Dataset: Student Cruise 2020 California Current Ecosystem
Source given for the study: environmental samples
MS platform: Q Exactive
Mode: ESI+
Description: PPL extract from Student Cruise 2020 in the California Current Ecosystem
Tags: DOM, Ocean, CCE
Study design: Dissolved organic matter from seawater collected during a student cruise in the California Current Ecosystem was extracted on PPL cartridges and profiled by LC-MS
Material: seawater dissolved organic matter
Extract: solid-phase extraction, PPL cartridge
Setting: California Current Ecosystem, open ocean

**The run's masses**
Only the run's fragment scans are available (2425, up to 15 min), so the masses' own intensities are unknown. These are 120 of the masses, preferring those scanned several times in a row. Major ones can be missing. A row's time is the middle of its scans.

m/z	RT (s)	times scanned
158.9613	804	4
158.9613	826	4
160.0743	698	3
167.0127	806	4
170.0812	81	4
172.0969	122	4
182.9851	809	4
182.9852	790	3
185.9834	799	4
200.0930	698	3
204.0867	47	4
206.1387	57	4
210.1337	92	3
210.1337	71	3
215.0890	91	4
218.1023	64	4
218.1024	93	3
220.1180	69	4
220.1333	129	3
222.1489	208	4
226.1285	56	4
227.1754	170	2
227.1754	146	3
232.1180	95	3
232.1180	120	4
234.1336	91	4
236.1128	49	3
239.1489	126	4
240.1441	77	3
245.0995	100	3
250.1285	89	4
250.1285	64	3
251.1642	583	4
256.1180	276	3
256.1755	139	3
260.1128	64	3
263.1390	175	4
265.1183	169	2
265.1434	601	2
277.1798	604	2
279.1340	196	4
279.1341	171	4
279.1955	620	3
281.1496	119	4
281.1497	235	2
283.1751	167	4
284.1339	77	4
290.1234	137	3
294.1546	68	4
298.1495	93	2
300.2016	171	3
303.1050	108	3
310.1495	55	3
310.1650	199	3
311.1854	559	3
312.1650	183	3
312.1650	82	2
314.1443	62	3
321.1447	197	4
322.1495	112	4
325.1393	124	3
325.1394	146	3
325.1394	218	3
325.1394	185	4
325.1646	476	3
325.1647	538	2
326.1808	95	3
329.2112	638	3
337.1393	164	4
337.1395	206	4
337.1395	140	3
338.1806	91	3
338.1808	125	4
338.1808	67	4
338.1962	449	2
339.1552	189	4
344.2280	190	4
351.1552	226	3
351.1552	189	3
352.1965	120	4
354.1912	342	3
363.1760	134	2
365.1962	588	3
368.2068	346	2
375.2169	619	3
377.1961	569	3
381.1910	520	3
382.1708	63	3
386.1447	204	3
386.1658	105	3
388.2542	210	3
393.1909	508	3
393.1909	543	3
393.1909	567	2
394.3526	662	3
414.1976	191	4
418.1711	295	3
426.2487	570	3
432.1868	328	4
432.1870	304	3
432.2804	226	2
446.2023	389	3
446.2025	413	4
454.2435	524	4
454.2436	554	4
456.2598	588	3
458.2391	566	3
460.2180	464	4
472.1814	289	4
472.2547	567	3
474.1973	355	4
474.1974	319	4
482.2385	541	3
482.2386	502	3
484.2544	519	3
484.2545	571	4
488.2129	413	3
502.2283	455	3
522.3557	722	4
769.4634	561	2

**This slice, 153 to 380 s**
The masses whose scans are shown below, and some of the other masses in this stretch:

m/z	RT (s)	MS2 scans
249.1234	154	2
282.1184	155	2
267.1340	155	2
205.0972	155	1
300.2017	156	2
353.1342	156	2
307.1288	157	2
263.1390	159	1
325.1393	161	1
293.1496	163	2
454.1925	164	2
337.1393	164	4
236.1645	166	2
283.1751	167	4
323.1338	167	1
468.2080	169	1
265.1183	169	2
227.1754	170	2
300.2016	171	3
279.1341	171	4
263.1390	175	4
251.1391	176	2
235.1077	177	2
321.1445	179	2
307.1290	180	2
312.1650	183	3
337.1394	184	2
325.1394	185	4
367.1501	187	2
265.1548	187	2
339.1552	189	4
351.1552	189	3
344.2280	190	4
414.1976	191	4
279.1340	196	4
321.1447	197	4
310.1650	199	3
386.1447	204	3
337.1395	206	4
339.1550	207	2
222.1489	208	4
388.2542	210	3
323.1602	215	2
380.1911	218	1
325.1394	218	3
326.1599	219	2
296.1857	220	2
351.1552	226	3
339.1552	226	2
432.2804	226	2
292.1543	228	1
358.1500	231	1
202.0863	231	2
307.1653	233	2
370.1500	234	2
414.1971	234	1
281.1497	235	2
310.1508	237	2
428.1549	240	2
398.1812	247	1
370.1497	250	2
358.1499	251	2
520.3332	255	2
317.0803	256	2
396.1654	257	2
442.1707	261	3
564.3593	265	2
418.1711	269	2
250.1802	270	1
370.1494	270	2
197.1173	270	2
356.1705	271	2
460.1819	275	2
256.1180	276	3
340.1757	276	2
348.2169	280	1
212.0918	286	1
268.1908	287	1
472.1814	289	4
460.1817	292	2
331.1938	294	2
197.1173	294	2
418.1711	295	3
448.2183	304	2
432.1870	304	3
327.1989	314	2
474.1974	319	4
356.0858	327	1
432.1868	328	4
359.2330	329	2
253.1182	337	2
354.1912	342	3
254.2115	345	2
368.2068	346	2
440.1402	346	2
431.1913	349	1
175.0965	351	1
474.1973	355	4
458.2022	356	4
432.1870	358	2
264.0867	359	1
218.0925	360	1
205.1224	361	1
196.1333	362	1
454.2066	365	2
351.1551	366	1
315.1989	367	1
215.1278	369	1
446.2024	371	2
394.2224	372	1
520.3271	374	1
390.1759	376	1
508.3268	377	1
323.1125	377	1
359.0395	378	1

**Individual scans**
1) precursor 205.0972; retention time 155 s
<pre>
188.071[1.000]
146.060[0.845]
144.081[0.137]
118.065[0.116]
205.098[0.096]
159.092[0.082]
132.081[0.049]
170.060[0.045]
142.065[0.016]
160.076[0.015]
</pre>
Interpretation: Putatively Tryptophan (C11H12N2O2, [M+H]+): OC(=O)C(N)Cc1c[nH]c2ccccc12 Ambiguous: O=C(O)CNCc1c[nH]c2ccccc12 fits too.
Peaks:
  118.065 C8H8N+ (C3H5NO2 lost)
  132.081 C9H10N+ (C2H3NO2 lost)
  142.065 C10H8N+ (CH5NO2 lost)
  144.081 C10H10N+ (CH3NO2 lost)
  146.060 C9H8NO+ (C2H5NO lost)
  159.092 C10H11N2+ (CH2O2 lost)
  160.076 C10H10NO+ (CH3NO lost)
  170.060 C11H8NO+ (H2O + NH3 lost)
  188.071 C11H10NO2+ (NH3 lost)
  205.098 C11H13N2O2+ precursor

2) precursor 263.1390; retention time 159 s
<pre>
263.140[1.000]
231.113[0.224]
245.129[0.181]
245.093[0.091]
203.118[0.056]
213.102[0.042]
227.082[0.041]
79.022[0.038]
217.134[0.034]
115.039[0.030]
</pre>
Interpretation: The ion is C14H19N2O3+.
Peaks:
  115.039 C5H7O3+
  203.118 C12H15N2O+ (C2H4O2 lost)
  213.102 C13H13N2O+
  217.134 C13H17N2O+ (CH2O2 lost)
  231.113 C13H15N2O2+ (CH4O lost)
  245.129 C14H17N2O2+ (H2O lost)
  263.140 C14H19N2O3+ precursor

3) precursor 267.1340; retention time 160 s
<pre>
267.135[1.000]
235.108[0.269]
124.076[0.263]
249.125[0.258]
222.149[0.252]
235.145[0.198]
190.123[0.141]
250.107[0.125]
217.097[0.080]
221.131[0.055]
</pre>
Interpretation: Ion C13H19N2O4+, likely [M+H]+ of C13H18N2O4; structure open.
Peaks:
  124.076 C7H10NO+
  190.123 C12H16NO+ (CH3NO3 lost)
  217.097 C12H13N2O2+
  235.108 C12H15N2O3+ (CH4O lost)
  249.125 C13H17N2O3+ (H2O lost)
  250.107 C13H16NO4+ (NH3 lost)
  267.135 C13H19N2O4+ precursor

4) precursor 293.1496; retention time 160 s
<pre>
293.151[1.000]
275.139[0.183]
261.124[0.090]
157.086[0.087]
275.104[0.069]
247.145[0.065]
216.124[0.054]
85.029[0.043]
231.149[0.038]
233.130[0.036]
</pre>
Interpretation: The ion is C15H21N2O4+.
Peaks:
  85.029 C4H5O2+
  157.086 C8H13O3+
  216.124 C10H18NO4+ (C5H3N lost)
  231.149 C14H19N2O+ (CH2O3 lost)
  233.130 C13H17N2O2+ (C2H4O2 lost)
  247.145 C14H19N2O2+ (CH2O2 lost)
  261.124 C14H17N2O3+ (CH4O lost)
  275.139 C15H19N2O3+ (H2O lost)
  293.151 C15H21N2O4+ precursor

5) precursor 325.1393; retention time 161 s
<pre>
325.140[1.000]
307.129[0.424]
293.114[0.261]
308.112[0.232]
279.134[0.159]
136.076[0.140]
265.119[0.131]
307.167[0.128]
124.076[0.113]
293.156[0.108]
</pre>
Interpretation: The ion is C15H21N2O6+.
Peaks:
  124.076 C7H10NO+
  136.076 C8H10NO+
  265.119 C13H17N2O4+ (C2H4O2 lost)
  279.134 C14H19N2O4+ (CH2O2 lost)
  293.114 C14H17N2O5+ (CH4O lost)
  307.129 C15H19N2O5+ (H2O lost)
  325.140 C15H21N2O6+ precursor

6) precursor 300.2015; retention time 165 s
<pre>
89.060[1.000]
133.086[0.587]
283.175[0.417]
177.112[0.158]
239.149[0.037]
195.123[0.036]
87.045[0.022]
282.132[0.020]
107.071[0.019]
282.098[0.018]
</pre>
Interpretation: Best structure, with high confidence: Hexaethylene glycol, OCCOCCOCCOCCOCCOCCO (C12H26O7, [M+NH4]+).
Peaks:
  89.060 C4H9O2+ (piece *CCOCCO)
  133.086 C6H13O3+ (piece *CCOCCOCCO)
  283.175 C12H27O7+ (NH3 lost)
Chance of each structure for C12H26O7 [M+NH4]+:
  Hexaethylene glycol, OCCOCCOCCOCCOCCOCCO 0.95
  something else 0.05

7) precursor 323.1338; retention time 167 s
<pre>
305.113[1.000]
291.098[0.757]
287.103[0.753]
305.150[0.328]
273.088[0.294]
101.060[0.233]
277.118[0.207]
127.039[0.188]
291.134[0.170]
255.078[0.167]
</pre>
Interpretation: Low-mass fragments fit 127.039 C6H7O3+, 101.060 C5H9O2+.

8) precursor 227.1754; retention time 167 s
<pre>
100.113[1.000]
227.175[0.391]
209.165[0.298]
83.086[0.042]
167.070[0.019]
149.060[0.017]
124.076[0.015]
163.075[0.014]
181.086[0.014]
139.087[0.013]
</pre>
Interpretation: The ion is C12H23N2O2+.
Peaks:
  83.086 C6H11+
  100.113 C6H14N+
  209.165 C12H21N2O+ (H2O lost)
  227.175 C12H23N2O2+ precursor

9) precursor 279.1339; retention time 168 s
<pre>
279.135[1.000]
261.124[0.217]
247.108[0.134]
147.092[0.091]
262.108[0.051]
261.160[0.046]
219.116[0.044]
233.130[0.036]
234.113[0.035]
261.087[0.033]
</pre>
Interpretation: The ion is C14H19N2O4+.
Peaks:
  147.092 C9H11N2+
  234.113 C13H16NO3+ (CH3NO lost)
  247.108 C13H15N2O3+ (CH4O lost)
  261.124 C14H17N2O3+ (H2O lost)
  262.108 C14H16NO4+ (NH3 lost)
  279.135 C14H19N2O4+ precursor

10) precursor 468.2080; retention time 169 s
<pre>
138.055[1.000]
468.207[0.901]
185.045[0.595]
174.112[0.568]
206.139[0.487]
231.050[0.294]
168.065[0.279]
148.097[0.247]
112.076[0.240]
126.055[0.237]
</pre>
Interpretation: Low-mass fragments fit 148.097 C6H14NO3+, 138.055 C7H8NO2+, 126.055 C6H8NO2+, 112.076 C6H10NO+.

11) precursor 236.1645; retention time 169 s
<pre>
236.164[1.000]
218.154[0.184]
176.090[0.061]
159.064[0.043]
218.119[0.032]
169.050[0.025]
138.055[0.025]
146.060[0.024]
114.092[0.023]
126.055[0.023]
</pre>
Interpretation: The ion is C14H22NO2+.
Peaks:
  114.092 C6H12NO+
  126.055 C6H8NO2+
  138.055 C7H8NO2+ (C7H14 lost)
  218.154 C14H20NO+ (H2O lost)
  236.164 C14H22NO2+ precursor
Chance of each structure for C14H21NO2 [M+H]+:
  N,O-Didesmethyltramadol, CNCC1CCCCC1(O)c1cccc(O)c1 0.15
  something else 0.85

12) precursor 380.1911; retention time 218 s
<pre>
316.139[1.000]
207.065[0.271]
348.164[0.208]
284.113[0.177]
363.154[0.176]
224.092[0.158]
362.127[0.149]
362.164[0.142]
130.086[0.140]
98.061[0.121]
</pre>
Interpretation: Ion C16H30NO9+, likely [M+H]+ of C16H29NO9; structure open.
Peaks:
  98.061 C5H8NO+
  130.086 C6H12NO2+
  207.065 C11H11O4+
  284.113 C13H18NO6+
  316.139 C14H22NO7+

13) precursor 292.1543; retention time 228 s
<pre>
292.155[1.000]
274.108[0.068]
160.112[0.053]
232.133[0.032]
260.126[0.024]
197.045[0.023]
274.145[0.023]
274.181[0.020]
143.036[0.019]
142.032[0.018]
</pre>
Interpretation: The ion is C16H22NO4+. A better scan would help confirm this.
Peaks:
  143.036 C9H5NO+•
  160.112 C11H14N+
  232.133 C14H18NO2+ (C2H4O2 lost)
  274.145 C16H20NO3+ (H2O lost)
  292.155 C16H22NO4+ precursor
Chance of each structure for C16H21NO4 [M+H]+:
  4-cyano-4-(3,4-dimethoxyphenyl)-5-methylhexanoic acid, COc1ccc(C(C#N)(CCC(=O)O)C(C)C)cc1OC 0.12
  CCN(CC)c1ccc2c(c1)OC(=O)C(CC(=O)O)C2C 0.05
  something else 0.83

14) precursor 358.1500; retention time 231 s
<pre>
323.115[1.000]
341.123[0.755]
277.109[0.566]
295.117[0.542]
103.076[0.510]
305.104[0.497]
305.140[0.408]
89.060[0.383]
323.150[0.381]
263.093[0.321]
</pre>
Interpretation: The ion is C16H24NO8+.
Peaks:
  89.060 C4H9O2+
  103.076 C5H11O2+
  295.117 C15H19O6+ (CH5NO2 lost)
  341.123 C16H21O8+ (NH3 lost)

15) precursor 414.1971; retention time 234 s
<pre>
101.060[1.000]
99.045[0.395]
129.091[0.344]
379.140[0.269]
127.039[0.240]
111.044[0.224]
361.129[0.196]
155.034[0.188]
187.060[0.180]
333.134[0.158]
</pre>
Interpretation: Formula candidates: C16H32NO11+ 0.43. Low-mass fragments fit 129.091 C7H13O2+, 127.039 C6H7O3+, 111.044 C6H7O2+, 101.060 C5H9O2+, 99.045 C5H7O2+.

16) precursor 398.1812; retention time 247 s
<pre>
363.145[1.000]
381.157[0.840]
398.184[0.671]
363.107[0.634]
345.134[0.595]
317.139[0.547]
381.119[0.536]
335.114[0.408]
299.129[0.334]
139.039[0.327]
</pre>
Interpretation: Neutral losses: H2O + NH3 to 363.145. Low-mass fragments fit 139.039 C7H7O3+.

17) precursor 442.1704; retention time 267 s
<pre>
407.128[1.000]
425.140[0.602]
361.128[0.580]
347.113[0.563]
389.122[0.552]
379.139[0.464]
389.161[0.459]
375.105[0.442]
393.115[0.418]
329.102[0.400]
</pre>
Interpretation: Ion C20H28NO10+, likely [M+NH4]+ of C20H24O10; structure open.
Peaks:
  329.102 C18H17O6+
  347.113 C18H19O7+
  361.128 C19H21O7+
  379.139 C19H23O8+ (CH5NO2 lost)

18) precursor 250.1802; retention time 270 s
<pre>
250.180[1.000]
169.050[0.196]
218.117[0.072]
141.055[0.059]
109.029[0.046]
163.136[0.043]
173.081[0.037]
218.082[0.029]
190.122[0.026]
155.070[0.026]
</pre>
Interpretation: Best ion formula, uncertain: C15H24NO2+.

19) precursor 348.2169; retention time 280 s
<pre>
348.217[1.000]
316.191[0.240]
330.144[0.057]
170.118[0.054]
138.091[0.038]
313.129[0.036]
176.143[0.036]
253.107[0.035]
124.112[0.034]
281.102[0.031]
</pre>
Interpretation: Ion C20H30NO4+, likely [M+H]+ of C20H29NO4; structure open.
Peaks:
  124.112 C8H14N+
  138.091 C8H12NO+
  170.118 C9H16NO2+
  176.143 C12H18N+
  316.191 C19H26NO3+ (CH4O lost)
  348.217 C20H30NO4+ precursor

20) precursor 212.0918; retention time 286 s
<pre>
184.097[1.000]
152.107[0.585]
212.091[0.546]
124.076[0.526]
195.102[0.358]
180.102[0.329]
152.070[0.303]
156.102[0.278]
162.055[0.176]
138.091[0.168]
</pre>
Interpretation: Best ion formula, uncertain: C10H14NO4+. This spectrum alone may not be enough to confirm it.
Peaks:
  124.076 C7H10NO+ (C3H4O3 lost)
  138.091 C8H12NO+ (C2H2O3 lost)
  152.070 C8H10NO2+ (C2H4O2 lost)
  156.102 C8H14NO2+ (C2O2 lost)
  162.055 C9H8NO2+
  184.097 C9H14NO3+ (CO lost)
  212.091 C10H14NO4+ precursor

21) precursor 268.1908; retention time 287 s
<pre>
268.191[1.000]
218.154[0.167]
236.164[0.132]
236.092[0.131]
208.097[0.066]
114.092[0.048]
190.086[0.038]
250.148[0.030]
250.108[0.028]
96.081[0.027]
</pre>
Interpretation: The ion is C15H26NO3+.

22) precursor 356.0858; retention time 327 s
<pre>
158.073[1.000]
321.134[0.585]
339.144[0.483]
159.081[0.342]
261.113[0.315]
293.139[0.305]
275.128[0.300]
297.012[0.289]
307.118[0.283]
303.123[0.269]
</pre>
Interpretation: Neutral losses: C3H9N to 297.012.

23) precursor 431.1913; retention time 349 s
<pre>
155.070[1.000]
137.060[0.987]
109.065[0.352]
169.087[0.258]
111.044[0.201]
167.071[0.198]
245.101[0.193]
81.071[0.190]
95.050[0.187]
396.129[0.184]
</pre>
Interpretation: Ion C20H31O10+, likely [M+H]+ of C20H30O10; structure open.
Peaks:
  81.071 C6H9+
  95.050 C6H7O+
  109.065 C7H9O+
  111.044 C6H7O2+
  137.060 C8H9O2+
  155.070 C8H11O3+
  167.071 C9H11O3+
  169.087 C9H13O3+

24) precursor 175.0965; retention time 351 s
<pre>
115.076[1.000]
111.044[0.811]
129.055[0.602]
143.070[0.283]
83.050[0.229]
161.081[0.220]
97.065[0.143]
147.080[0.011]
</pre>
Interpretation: Likely Dimethyl adipate, COC(=O)CCCCC(=O)OC (C8H14O4, [M+H]+). Likely class: Fatty Acyls.
Peaks:
  83.050 C5H7O+ (C3H8O3 lost)
  97.065 C6H9O+ (C2H6O3 lost)
  111.044 C6H7O2+
  115.076 C6H11O2+ (piece *CCCCC(=O)OC)
  129.055 C6H9O3+ (C2H6O lost)
  143.070 C7H11O3+ (CH4O lost)
  161.081 C7H13O4+ (CH2 lost)
Chance of each structure for C8H14O4 [M+H]+:
  Dimethyl adipate, COC(=O)CCCCC(=O)OC 0.75
  something else 0.25

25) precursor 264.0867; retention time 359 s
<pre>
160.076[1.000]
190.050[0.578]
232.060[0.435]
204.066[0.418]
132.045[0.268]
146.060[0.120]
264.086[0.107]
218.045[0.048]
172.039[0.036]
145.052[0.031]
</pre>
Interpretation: The ion is C13H14NO5+.
Peaks:
  132.045 C8H6NO+
  146.060 C9H8NO+
  160.076 C10H10NO+
  190.050 C10H8NO3+ (C3H6O2 lost)
  204.066 C11H10NO3+ (C2H4O2 lost)
  218.045 C11H8NO4+ (C2H6O lost)
  232.060 C12H10NO4+ (CH4O lost)
  264.086 C13H14NO5+ precursor

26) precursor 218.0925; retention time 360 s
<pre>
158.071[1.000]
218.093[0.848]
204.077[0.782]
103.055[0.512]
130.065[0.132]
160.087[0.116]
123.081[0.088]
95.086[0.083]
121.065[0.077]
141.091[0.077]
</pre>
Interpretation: Ion C11H12N3O2+, likely [M+H]+ of C11H11N3O2; structure open. Likely class: Diazanaphthalenes.
Peaks:
  103.055 C8H7+
  121.065 C8H9O+ (C3H3N3O lost)
  123.081 C8H11O+ (C3HN3O lost)
  130.065 C9H8N+ (C2H4N2O2 lost)
  158.071 C9H8N3+ (C2H4O2 lost)
  160.087 C9H10N3+ (C2H2O2 lost)
  204.077 C10H10N3O2+ (CH2 lost)
  218.093 C11H12N3O2+ precursor
Chance of each structure for C11H11N3O2 [M+H]+:
  COC(=O)c1nnc2cc(C)c(C)cc2n1 (in silico) 0.14
  something else 0.86

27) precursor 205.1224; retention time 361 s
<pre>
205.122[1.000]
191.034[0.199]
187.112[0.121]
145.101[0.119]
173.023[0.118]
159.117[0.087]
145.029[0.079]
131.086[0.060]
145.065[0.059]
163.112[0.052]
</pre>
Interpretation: The ion is C13H17O2+.
Peaks:
  131.086 C10H11+ (C3H6O2 lost)
  145.065 C10H9O+ (C3H8O lost)
  145.101 C11H13+ (C2H4O2 lost)
  159.117 C12H15+ (CH2O2 lost)
  163.112 C11H15O+ (C2H2O lost)
  187.112 C13H15O+ (H2O lost)
  205.122 C13H17O2+ precursor

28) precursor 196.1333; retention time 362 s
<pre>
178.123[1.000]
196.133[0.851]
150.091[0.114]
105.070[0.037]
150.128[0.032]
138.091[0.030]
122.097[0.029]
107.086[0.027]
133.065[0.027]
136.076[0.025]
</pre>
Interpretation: The ion is C11H18NO2+.
Peaks:
  150.091 C9H12NO+ (C2H6O lost)
  178.123 C11H16NO+ (H2O lost)
  196.133 C11H18NO2+ precursor

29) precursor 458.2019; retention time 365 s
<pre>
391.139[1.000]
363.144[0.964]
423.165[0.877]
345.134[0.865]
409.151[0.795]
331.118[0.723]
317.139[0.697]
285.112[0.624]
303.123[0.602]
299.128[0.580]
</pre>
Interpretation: Ion C21H32NO10+, likely [M+NH4]+ of C21H28O10; structure open.
Peaks:
  299.128 C18H19O4+
  317.139 C18H21O5+
  331.118 C18H19O6+
  345.134 C19H21O6+
  363.144 C19H23O7+
  391.139 C20H23O8+
  409.151 C20H25O9+
  423.165 C21H27O9+ (H2O + NH3 lost)

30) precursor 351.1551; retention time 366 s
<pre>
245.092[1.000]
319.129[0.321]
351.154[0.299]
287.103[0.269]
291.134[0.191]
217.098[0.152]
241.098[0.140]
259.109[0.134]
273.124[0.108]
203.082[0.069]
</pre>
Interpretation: The ion is C17H23N2O6+.
Peaks:
  203.082 C11H11N2O2+
  217.098 C12H13N2O2+
  241.098 C14H13N2O2+
  245.092 C13H13N2O3+
  259.109 C14H15N2O3+ (C3H8O3 lost)
  273.124 C15H17N2O3+ (C2H6O3 lost)
  287.103 C15H15N2O4+
  291.134 C15H19N2O4+ (C2H4O2 lost)
  319.129 C16H19N2O5+ (CH4O lost)
  351.154 C17H23N2O6+ precursor

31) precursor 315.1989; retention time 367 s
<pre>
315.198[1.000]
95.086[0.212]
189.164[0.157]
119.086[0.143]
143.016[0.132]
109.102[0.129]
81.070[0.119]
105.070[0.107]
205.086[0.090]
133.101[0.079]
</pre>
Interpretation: Level 4: C17H31O3S+.
Peaks:
  81.070 C6H9+
  95.086 C7H11+
  105.070 C8H9+
  109.102 C8H13+
  119.086 C9H11+
  133.101 C10H13+
  143.016 C6H7O2S+
  189.164 C14H21+
  315.198 C17H31O3S+ precursor

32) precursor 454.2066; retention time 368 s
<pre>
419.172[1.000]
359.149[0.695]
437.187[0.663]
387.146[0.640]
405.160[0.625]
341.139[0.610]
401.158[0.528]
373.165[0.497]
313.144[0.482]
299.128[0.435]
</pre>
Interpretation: Ion C22H32NO9+, likely [M+NH4]+ of C22H28O9; structure open.
Peaks:
  313.144 C19H21O4+
  341.139 C20H21O5+
  359.149 C20H23O6+
  373.165 C21H25O6+
  387.146 C21H23O7+
  419.172 C22H27O8+ (H2O + NH3 lost)

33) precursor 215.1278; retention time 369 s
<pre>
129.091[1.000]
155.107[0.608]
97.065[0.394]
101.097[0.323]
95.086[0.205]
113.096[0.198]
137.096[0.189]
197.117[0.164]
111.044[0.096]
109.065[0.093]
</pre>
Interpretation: The ion is C11H19O4+.
Peaks:
  95.086 C7H11+
  97.065 C6H9O+
  101.097 C6H13O+
  109.065 C7H9O+
  111.044 C6H7O2+
  113.096 C7H13O+
  129.091 C7H13O2+ (C4H6O2 lost)
  137.096 C9H13O+ (C2H6O3 lost)
  155.107 C9H15O2+ (C2H4O2 lost)
  197.117 C11H17O3+ (H2O lost)

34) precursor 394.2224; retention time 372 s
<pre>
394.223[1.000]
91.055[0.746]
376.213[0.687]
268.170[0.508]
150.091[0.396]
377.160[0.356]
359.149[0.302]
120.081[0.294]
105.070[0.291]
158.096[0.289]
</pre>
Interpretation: Ion C21H32NO6+, likely [M+H]+ of C21H31NO6; structure open.
Peaks:
  91.055 C7H7+
  105.070 C8H9+
  120.081 C8H10N+
  150.091 C9H12NO+
  158.096 C11H12N+
  268.170 C18H22NO+
  376.213 C21H30NO5+ (H2O lost)
  394.223 C21H32NO6+ precursor

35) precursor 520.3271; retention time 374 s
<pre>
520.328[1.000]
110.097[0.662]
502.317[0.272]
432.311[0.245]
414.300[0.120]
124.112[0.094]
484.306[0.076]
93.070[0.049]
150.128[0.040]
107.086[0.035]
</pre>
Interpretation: The ion is C29H46NO7+.
Peaks:
  93.070 C7H9+
  107.086 C8H11+
  110.097 C7H12N+
  124.112 C8H14N+
  150.128 C10H16N+
  414.300 C26H40NO3+
  432.311 C26H42NO4+ (C3H4O3 lost)
  484.306 C29H42NO5+ (2 H2O lost)
  502.317 C29H44NO6+ (H2O lost)
  520.328 C29H46NO7+ precursor

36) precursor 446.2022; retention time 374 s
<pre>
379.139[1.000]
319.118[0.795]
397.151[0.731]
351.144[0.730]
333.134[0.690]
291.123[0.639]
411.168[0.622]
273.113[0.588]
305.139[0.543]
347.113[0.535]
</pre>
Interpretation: Ion C20H32NO10+, likely [M+NH4]+ of C20H28O10; structure open.
Peaks:
  305.139 C17H21O5+
  319.118 C17H19O6+
  333.134 C18H21O6+
  347.113 C18H19O7+
  351.144 C18H23O7+
  379.139 C19H23O8+
  397.151 C19H25O9+

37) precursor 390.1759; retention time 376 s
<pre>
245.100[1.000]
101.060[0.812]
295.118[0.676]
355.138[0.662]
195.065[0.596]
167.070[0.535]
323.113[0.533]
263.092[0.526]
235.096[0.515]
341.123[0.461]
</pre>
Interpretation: Ion C17H28NO9+, likely [M+NH4]+ of C17H24O9; structure open.
Peaks:
  101.060 C5H9O2+
  167.070 C9H11O3+
  195.065 C10H11O4+
  263.092 C14H15O5+
  295.118 C15H19O6+
  323.113 C16H19O7+
  341.123 C16H21O8+
  355.138 C17H23O8+ (H2O + NH3 lost)

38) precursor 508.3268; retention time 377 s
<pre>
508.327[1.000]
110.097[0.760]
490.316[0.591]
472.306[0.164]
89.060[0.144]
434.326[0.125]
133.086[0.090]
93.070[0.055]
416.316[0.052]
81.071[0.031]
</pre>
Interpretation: The ion is C28H46NO7+.
Peaks:
  81.071 C6H9+
  93.070 C7H9+
  110.097 C7H12N+
  416.316 C26H42NO3+ (C2H4O4 lost)
  434.326 C26H44NO4+ (C2H2O3 lost)
  472.306 C28H42NO5+ (2 H2O lost)
  490.316 C28H44NO6+ (H2O lost)
  508.327 C28H46NO7+ precursor

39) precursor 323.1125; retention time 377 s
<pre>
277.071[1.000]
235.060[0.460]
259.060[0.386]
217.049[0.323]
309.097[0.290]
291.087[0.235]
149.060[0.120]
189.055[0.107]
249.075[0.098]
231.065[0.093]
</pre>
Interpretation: The ion is C16H19O7+.
Peaks:
  149.060 C9H9O2+
  189.055 C11H9O3+
  217.049 C12H9O4+
  235.060 C12H11O5+ (C4H8O2 lost)
  249.075 C13H13O5+ (C3H6O2 lost)
  259.060 C14H11O5+
  277.071 C14H13O6+ (C2H6O lost)
  291.087 C15H15O6+ (CH4O lost)
  309.097 C15H17O7+ (CH2 lost)

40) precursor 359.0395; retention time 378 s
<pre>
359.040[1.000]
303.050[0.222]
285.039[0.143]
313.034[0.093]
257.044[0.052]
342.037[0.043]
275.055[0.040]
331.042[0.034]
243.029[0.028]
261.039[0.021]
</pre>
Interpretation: Ion C17H11O9+, likely [M+H]+ of C17H10O9; structure open.
Peaks:
  243.029 C13H7O5+
  257.044 C14H9O5+
  261.039 C13H9O6+ (C4H2O3 lost)
  275.055 C14H11O6+ (C3O3 lost)
  285.039 C15H9O6+ (C2H2O3 lost)
  303.050 C15H11O7+ (C2O2 lost)
  313.034 C16H9O7+ (CH2O2 lost)
  342.037 C17H10O8+•
  359.040 C17H11O9+ precursor

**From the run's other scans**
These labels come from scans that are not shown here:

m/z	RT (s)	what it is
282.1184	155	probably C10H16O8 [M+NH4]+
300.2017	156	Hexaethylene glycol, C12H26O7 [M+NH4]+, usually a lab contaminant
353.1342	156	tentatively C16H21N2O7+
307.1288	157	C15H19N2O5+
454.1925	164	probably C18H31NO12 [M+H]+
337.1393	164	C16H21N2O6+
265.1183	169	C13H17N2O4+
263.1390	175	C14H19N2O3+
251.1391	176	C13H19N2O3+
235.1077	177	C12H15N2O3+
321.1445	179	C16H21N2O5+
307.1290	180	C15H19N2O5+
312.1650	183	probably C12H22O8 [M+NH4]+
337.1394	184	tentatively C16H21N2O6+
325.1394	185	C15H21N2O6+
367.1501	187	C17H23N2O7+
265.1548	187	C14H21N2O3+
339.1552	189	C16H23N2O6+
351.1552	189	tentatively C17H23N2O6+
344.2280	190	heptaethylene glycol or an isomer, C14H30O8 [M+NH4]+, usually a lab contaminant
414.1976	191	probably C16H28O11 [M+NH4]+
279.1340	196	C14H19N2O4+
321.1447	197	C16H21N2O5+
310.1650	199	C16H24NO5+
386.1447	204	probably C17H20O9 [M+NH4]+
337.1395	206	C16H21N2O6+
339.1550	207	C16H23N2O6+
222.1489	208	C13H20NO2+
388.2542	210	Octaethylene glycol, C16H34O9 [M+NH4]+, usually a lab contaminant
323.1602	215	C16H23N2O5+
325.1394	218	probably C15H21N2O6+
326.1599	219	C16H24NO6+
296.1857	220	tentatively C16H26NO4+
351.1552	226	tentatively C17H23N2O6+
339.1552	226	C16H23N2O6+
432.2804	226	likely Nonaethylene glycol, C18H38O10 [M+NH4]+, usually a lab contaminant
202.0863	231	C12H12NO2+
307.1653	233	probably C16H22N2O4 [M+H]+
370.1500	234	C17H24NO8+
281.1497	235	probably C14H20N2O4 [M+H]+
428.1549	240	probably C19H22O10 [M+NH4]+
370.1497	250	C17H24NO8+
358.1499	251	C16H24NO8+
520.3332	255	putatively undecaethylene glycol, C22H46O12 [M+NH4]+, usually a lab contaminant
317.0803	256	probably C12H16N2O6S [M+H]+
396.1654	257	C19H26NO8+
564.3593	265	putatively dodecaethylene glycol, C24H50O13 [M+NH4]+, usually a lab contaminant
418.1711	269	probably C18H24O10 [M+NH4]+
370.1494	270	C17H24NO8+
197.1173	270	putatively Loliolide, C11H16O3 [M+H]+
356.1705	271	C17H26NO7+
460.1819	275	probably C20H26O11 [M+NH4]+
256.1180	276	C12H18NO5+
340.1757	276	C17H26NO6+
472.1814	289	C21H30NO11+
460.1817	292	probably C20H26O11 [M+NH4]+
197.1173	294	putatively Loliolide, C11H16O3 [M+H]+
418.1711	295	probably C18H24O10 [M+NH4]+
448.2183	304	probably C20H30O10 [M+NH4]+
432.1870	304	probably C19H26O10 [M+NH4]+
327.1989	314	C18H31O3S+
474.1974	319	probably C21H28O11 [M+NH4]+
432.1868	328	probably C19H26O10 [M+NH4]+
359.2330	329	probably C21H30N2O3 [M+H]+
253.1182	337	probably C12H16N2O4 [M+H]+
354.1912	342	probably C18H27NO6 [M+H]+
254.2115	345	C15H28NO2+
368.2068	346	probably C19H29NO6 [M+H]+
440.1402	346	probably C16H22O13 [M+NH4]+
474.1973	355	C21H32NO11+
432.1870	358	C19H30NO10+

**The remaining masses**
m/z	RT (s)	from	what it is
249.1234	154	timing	probably [M+H-H2O]+ of the molecule that gives 267.1340 (C13H18N2O4)
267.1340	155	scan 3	probably C13H18N2O4 [M+H]+
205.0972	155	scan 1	putatively Tryptophan or an isomer, C11H12N2O2 [M+H]+
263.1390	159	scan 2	C14H19N2O3+
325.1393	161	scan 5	C15H21N2O6+
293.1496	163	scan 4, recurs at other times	C15H21N2O4+ (perhaps background, or a peak's tail)
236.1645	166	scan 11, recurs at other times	C14H22NO2+ (perhaps background, or a peak's tail)
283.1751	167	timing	probably [M+H]+ of the molecule that gives 300.2016 (Hexaethylene glycol), usually a lab contaminant
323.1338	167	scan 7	not assigned
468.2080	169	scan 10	not assigned
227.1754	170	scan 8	C12H23N2O2+
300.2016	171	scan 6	Hexaethylene glycol, C12H26O7 [M+NH4]+, usually a lab contaminant
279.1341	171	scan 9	C14H19N2O4+
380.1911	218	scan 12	probably C16H29NO9 [M+H]+
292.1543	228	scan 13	probably C16H22NO4+
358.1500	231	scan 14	C16H24NO8+
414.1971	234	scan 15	not assigned
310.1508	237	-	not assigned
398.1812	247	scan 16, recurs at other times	not assigned (perhaps background, or a peak's tail)
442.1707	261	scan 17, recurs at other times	probably C20H24O10 [M+NH4]+ (perhaps background, or a peak's tail)
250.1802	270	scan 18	tentatively C15H24NO2+
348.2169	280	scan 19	probably C20H29NO4 [M+H]+
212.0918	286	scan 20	tentatively C10H14NO4+
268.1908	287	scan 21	probably C15H26NO3+
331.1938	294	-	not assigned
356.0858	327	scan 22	not assigned
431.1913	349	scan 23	probably C20H30O10 [M+H]+
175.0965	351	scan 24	likely Dimethyl adipate, C8H14O4 [M+H]+, usually a lab contaminant
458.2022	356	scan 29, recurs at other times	probably C21H28O10 [M+NH4]+ (perhaps background, or a peak's tail)
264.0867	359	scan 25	C13H14NO5+
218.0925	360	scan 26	probably C11H11N3O2 [M+H]+
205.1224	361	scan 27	C13H17O2+
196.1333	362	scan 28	C11H18NO2+
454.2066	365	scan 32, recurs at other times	probably C22H28O9 [M+NH4]+ (perhaps background, or a peak's tail)
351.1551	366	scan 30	C17H23N2O6+
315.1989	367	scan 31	C17H31O3S+
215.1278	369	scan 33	C11H19O4+
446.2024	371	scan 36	probably C20H28O10 [M+NH4]+
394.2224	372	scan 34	probably C21H31NO6 [M+H]+
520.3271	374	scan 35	C29H46NO7+
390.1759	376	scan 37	probably C17H24O9 [M+NH4]+
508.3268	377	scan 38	C28H46NO7+
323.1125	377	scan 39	C16H19O7+
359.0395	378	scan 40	probably C17H10O9 [M+H]+

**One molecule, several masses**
- At 155 s, 2 masses probably come from one molecule, C13H18N2O4: 267.1340 [M+H]+ and 249.1234 [M+H-H2O]+.
- At 171 s, 2 masses probably come from one molecule, Hexaethylene glycol (C12H26O7), usually a lab contaminant: 300.2016 [M+NH4]+ and 283.1751 [M+H]+.